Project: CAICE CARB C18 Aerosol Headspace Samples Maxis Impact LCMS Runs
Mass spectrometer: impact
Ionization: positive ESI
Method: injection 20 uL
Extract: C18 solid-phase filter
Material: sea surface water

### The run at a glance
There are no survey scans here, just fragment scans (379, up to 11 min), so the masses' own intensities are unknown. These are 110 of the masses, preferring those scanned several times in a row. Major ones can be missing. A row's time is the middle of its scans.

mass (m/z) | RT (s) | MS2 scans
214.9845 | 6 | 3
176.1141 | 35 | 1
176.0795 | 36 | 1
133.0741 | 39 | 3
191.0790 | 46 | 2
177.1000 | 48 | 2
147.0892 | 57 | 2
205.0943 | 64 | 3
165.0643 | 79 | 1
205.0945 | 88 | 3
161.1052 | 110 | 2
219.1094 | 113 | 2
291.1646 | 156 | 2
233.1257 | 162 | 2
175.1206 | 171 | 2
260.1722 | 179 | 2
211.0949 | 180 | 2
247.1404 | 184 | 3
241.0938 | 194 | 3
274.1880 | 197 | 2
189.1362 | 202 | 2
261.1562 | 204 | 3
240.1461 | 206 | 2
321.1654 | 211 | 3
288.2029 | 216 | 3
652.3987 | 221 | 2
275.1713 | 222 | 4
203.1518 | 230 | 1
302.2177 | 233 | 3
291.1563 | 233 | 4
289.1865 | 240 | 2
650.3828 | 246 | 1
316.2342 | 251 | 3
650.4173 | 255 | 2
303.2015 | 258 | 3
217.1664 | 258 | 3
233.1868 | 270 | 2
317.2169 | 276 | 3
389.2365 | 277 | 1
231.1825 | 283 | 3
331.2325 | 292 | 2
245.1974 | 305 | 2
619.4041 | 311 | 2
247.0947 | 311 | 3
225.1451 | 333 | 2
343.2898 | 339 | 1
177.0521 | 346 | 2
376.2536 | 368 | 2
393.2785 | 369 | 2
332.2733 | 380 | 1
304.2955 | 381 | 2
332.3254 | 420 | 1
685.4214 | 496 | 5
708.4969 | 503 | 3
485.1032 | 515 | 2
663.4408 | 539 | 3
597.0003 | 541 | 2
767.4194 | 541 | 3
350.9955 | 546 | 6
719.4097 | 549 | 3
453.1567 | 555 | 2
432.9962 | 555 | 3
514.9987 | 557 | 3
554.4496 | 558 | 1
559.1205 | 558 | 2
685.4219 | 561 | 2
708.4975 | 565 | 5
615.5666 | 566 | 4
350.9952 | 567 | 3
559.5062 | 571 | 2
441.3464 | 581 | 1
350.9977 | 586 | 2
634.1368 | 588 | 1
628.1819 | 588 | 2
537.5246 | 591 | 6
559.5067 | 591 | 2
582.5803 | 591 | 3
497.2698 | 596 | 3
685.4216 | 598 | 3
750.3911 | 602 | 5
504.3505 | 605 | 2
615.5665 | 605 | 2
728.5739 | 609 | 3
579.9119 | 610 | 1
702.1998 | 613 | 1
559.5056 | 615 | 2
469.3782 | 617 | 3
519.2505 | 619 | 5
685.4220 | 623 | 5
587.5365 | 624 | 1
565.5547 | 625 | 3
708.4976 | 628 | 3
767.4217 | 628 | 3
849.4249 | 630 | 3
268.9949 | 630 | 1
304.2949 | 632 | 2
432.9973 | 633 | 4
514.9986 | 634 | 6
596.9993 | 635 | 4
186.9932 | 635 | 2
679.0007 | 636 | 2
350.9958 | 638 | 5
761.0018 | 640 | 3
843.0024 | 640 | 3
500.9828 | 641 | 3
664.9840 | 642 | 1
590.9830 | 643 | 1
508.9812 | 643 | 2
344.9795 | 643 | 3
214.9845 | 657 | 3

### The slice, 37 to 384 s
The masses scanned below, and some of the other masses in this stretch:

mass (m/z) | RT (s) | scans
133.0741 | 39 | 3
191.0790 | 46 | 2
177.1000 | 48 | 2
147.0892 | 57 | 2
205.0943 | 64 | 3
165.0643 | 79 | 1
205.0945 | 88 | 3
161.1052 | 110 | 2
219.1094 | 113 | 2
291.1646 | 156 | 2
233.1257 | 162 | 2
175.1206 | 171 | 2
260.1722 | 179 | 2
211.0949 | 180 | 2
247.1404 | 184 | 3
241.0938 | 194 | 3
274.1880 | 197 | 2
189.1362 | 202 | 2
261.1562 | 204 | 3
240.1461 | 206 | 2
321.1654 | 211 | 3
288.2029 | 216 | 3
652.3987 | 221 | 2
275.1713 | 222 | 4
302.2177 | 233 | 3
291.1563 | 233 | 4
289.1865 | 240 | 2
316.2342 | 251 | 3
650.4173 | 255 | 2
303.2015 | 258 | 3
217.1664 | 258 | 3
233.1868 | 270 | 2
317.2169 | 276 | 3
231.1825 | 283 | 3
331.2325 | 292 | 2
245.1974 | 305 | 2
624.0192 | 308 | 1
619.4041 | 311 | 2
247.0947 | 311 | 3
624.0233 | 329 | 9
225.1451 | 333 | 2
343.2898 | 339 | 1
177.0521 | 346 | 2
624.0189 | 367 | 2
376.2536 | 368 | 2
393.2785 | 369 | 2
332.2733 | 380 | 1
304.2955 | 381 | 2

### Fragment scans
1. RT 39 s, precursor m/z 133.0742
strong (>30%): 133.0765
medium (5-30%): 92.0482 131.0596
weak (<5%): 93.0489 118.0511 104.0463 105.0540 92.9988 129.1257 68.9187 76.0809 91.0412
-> Ion formula C8H9N2+; adduct and structure open. Confidence 0.92.
Annotated peaks:
- 133.0765 C8H9N2+ precursor
- 92.0482 C6H6N+ (C2H3N lost)

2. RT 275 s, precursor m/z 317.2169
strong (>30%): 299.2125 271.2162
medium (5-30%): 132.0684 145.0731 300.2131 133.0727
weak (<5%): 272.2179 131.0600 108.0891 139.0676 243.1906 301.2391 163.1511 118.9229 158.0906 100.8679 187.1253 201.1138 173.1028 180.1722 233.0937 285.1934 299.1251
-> Likely formula C19H28N2O2 ([M+H]+, ion C19H29N2O2+). A better scan would help confirm this. Confidence 0.90.
Annotated peaks:
- 299.2125 C19H27N2O+ (H2O lost)
- 271.2162 C18H27N2+ (CH2O2 lost)
- 131.0600 C8H7N2+ (C11H22O2 lost)
Ranked candidates for C19H28N2O2 [M+H]+:
- O=C(O)CCCCCCCCCCCc1nc2ccccc2[nH]1 (in silico), p=0.17
- something else, p=0.83

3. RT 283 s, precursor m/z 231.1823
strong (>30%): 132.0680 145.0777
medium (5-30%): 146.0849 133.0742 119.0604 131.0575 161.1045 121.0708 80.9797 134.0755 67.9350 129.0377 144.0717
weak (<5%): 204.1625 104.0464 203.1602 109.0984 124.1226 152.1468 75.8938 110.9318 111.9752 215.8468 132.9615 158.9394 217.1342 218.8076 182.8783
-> Tentatively 2-octyl-1H-benzimidazole, CCCCCCCCc1nc2ccccc2[nH]1 (C15H22N2, [M+H]+). Confidence 0.61. Class: Benzimidazoles. A better scan would help confirm this.
Annotated peaks:
- 145.0777 C9H9N2+ (C6H14 lost)
- 119.0604 C7H7N2+ (C8H16 lost)
Ranked candidates for C15H22N2 [M+H]+:
- 2-octyl-1H-benzimidazole, CCCCCCCCc1nc2ccccc2[nH]1, p=0.61
- something else, p=0.39

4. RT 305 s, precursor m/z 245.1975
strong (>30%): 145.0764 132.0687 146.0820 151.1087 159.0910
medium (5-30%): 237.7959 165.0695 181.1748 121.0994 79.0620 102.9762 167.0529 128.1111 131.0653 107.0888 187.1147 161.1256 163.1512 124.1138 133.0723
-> Tentatively 2-nonyl-1H-benzimidazole, CCCCCCCCCc1nc2ccccc2[nH]1 (C16H24N2, [M+H]+). Confidence 0.59. Class: Benzimidazoles. A better scan would help confirm this.
Annotated peaks:
- 159.0910 C10H11N2+ (C6H14 lost)
- 145.0764 C9H9N2+ (C7H16 lost)
- 124.1138 C8H14N+ (C8H11N lost)
- 121.0994 C9H13+ (C7H12N2 lost)
Ranked candidates for C16H24N2 [M+H]+:
- 2-nonyl-1H-benzimidazole, CCCCCCCCCc1nc2ccccc2[nH]1, p=0.59
- something else, p=0.41

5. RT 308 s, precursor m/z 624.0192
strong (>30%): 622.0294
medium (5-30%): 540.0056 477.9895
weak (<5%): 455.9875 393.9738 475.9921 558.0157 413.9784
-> Likely inorganic or metal-containing ion. A better scan would help confirm this. Confidence 0.78.

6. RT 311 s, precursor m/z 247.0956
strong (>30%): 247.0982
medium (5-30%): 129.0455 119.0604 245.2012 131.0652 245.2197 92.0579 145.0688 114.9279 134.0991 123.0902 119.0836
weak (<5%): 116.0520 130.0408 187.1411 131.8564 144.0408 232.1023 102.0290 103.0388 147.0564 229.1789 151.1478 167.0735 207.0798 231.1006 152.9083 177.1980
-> Tentative composition C15H11N4+. A better scan would help confirm this.

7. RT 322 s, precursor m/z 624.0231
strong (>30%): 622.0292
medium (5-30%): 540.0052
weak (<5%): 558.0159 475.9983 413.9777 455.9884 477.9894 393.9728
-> Likely inorganic or metal-containing ion. A better scan would help confirm this. Confidence 0.55.

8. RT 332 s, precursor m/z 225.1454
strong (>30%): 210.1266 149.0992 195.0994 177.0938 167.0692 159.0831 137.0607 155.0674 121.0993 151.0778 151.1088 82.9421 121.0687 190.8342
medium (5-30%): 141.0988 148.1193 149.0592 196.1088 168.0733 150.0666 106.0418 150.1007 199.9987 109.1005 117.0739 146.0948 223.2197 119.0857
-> Tentative composition C13H21O3+. A better scan would help confirm this.

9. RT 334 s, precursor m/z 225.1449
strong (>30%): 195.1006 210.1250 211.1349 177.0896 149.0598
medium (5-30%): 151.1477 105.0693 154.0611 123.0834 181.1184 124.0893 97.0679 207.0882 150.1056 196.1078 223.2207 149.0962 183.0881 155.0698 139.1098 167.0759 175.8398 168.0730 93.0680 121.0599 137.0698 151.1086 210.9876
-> Tentative composition C13H21O3+. A better scan would help confirm this. Confidence 0.80.
Annotated peaks:
- 211.1349 C12H19O3+ (CH2 lost)
- 195.1006 C11H15O3+ (C2H6 lost)
- 177.0896 C11H13O2+
- 155.0698 C8H11O3+ (C5H10 lost)
- 151.1477 C11H19+ (C2H2O3 lost)
- 149.0962 C10H13O+ (C3H8O2 lost)
- 105.0693 C8H9+ (C5H12O3 lost)
- 93.0680 C7H9+ (C6H12O3 lost)

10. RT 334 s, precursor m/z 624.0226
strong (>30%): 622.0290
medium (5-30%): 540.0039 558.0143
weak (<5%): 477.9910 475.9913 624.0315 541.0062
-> Likely inorganic or metal-containing ion. A better scan would help confirm this. Confidence 0.62.

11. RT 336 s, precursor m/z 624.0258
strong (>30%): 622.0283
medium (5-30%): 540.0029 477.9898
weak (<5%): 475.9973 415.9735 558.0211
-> Likely inorganic or metal-containing ion. A better scan would help confirm this. Confidence 0.62.

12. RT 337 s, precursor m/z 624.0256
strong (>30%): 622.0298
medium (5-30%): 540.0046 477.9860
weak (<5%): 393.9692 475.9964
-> Likely inorganic or metal-containing ion. A better scan would help confirm this. Confidence 0.57.

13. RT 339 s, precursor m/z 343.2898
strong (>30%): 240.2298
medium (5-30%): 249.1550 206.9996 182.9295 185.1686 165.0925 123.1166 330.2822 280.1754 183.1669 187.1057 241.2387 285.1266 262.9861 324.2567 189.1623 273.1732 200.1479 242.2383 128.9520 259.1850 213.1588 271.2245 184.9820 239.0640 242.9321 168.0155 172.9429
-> Ion formula C19H39N2O3+; adduct and structure open. Confidence 0.92. Class: Carboxylic acids and derivatives. A better scan would help confirm this.
Annotated peaks:
- 271.2245 C16H31O3+ (C3H8N2 lost)
- 240.2298 C15H30NO+ (C4H9NO2 lost)
- 213.1588 C11H21N2O2+ (C8H18O lost)
- 187.1057 C8H15N2O3+ (C11H24 lost)
- 165.0925 C10H13O2+
- 123.1166 C9H15+

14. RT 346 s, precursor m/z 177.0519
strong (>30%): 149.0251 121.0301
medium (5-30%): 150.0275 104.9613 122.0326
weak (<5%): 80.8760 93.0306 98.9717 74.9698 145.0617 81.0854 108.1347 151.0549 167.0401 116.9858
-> Ion formula C10H9O3+; adduct and structure open. A better scan would help confirm this. Confidence 0.92.
Annotated peaks:
- 149.0251 C8H5O3+ (C2H4 lost)
- 121.0301 C7H5O2+ (C3H4O lost)
Ranked candidates for C10H10O4 [M+H-H2O]+:
- Monoethyl phthalate, CCOC(=O)c1ccccc1C(=O)O, p=0.29
- something else, p=0.71

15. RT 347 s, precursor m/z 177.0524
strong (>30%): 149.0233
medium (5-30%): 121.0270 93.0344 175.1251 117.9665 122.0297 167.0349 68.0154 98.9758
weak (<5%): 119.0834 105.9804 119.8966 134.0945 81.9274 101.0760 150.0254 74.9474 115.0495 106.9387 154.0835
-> Ion formula C10H9O3+; adduct and structure open. A better scan would help confirm this. Confidence 0.98.
Annotated peaks:
- 149.0233 C8H5O3+ (C2H4 lost)
- 121.0270 C7H5O2+ (C3H4O lost)
- 93.0344 C6H5O+ (C4H4O2 lost)
Ranked candidates for C10H10O4 [M+H-H2O]+:
- Monoethyl phthalate, CCOC(=O)c1ccccc1C(=O)O, p=0.32
- something else, p=0.68

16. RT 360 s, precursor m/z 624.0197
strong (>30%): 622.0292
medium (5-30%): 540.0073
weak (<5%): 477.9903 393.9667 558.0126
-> Likely inorganic or metal-containing ion. A better scan would help confirm this. Confidence 0.77.

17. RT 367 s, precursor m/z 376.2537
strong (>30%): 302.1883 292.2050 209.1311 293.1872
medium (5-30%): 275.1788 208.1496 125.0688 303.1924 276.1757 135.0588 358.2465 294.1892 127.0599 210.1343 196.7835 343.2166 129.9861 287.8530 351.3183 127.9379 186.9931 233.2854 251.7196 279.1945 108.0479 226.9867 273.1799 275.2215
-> Tentative composition C21H34N3O3+. A better scan would help confirm this.

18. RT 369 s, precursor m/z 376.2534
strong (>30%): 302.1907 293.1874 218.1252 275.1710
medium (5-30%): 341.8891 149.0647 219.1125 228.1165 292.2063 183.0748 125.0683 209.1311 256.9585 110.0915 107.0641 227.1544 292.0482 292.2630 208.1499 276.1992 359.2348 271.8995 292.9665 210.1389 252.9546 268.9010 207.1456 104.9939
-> Tentative composition C21H34N3O3+. A better scan would help confirm this.

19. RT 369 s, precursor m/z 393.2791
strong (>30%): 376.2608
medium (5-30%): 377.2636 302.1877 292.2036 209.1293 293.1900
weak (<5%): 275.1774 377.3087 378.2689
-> Tentatively CC(C)(C)C(=O)Nc1cc(NC(=O)C(C)(C)C)cc(NC(=O)C(C)(C)C)c1 (C21H33N3O3, [M+NH4]+). Confidence 0.67. Class: Benzene and substituted derivatives.
Annotated peaks:
- 376.2608 C21H34N3O3+ (NH3 lost)
- 292.2036 C16H26N3O2+ (C5H11NO lost)
- 275.1774 C16H23N2O2+ (C5H14N2O lost)
- 209.1293 C11H17N2O2+ (C10H20N2O lost)
Ranked candidates for C21H33N3O3 [M+NH4]+:
- CC(C)(C)C(=O)Nc1cc(NC(=O)C(C)(C)C)cc(NC(=O)C(C)(C)C)c1, p=0.67
- N-[3,5-bis(2-methylbutanoylamino)phenyl]-2-methylbutanamide, CCC(C)C(=O)Nc1cc(NC(=O)C(C)CC)cc(NC(=O)C(C)CC)c1, p=0.05
- something else, p=0.28

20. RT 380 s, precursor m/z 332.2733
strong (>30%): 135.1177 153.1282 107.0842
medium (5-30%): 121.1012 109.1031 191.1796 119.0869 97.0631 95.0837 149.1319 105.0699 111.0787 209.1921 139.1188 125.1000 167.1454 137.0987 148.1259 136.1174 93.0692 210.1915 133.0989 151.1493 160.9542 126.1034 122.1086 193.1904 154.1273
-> Fragments with one fitting formula: 151.1493 C11H19+, 135.1177 C10H15+, 109.1031 C8H13+. Formula: undetermined. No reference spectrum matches.

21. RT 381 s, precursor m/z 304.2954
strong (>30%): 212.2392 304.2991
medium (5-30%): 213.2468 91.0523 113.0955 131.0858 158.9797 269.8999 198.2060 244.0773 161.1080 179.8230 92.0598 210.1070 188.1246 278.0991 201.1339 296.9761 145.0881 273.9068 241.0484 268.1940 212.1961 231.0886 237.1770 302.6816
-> Tentatively Benzododecinium, CCCCCCCCCCCC[N+](C)(C)Cc1ccccc1 or a related isomer (C21H38N, [M]+). Confidence 0.61.
Annotated peaks:
- 304.2991 C21H38N+ precursor
- 212.2392 C14H30N+ (C7H8 lost)
- 131.0858 C10H11+

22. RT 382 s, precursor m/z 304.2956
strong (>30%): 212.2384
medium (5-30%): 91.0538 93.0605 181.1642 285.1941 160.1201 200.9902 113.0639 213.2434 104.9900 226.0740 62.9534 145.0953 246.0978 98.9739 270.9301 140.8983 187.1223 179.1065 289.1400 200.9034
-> Tentative composition C21H38N+.

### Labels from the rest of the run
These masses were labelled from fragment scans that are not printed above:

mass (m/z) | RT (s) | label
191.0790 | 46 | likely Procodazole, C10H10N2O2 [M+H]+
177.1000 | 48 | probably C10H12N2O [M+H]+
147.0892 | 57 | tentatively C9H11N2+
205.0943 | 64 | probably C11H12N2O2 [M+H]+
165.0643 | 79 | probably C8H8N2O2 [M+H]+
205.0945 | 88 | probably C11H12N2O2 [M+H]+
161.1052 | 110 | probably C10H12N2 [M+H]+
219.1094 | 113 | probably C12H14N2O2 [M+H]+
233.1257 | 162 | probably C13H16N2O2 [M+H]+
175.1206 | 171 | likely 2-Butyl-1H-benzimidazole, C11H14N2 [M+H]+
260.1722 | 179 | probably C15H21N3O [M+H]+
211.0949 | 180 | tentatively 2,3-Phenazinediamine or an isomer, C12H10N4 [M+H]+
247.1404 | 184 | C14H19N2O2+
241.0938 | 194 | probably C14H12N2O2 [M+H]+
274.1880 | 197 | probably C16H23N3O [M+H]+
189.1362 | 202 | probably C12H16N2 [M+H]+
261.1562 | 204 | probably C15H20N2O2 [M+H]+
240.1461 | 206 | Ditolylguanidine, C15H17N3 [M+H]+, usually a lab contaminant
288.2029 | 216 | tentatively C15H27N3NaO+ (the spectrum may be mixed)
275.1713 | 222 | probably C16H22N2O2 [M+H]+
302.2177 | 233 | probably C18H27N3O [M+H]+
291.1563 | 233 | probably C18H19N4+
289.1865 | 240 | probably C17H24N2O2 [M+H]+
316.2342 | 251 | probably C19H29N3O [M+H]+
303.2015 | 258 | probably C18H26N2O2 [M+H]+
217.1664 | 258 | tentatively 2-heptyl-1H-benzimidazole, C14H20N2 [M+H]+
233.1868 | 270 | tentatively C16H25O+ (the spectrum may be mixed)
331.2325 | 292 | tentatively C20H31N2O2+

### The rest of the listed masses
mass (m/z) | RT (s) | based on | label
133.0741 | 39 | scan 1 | C8H9N2+
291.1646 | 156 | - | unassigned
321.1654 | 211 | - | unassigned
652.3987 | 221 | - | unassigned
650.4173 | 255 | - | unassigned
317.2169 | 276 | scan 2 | probably C19H28N2O2 [M+H]+
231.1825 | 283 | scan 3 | tentatively 2-octyl-1H-benzimidazole, C15H22N2 [M+H]+
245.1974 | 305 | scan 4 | tentatively 2-nonyl-1H-benzimidazole, C16H24N2 [M+H]+
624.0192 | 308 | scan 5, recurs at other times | probably an inorganic or metal-containing ion (perhaps background, or a peak's tail)
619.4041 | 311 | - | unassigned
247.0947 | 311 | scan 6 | tentatively C15H11N4+
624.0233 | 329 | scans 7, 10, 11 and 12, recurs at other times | probably an inorganic or metal-containing ion (perhaps background, or a peak's tail)
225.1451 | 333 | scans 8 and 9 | tentatively C13H21O3+
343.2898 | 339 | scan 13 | probably C19H39N2O3+
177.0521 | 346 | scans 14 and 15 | probably C10H9O3+
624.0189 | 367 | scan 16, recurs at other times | probably an inorganic or metal-containing ion (perhaps background, or a peak's tail)
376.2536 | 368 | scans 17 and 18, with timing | probably [M+H]+ of the molecule that gives 393.2785 (C21H33N3O3), usually a lab contaminant
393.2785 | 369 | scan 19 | tentatively CC(C)(C)C(=O)Nc1cc(NC(=O)C(C)(C)C)cc(NC(=O)C(C)(C)C)c1, C21H33N3O3 [M+NH4]+, usually a lab contaminant
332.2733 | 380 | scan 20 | unassigned
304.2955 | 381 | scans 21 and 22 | tentatively Benzododecinium or an isomer, C21H38N [M]+, usually a lab contaminant

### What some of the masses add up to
- At 369 s, 2 masses probably come from one molecule, tentatively CC(C)(C)C(=O)Nc1cc(NC(=O)C(C)(C)C)cc(NC(=O)C(C)(C)C)c1 (C21H33N3O3), usually a lab contaminant: 393.2785 [M+NH4]+ and 376.2536 [M+H]+.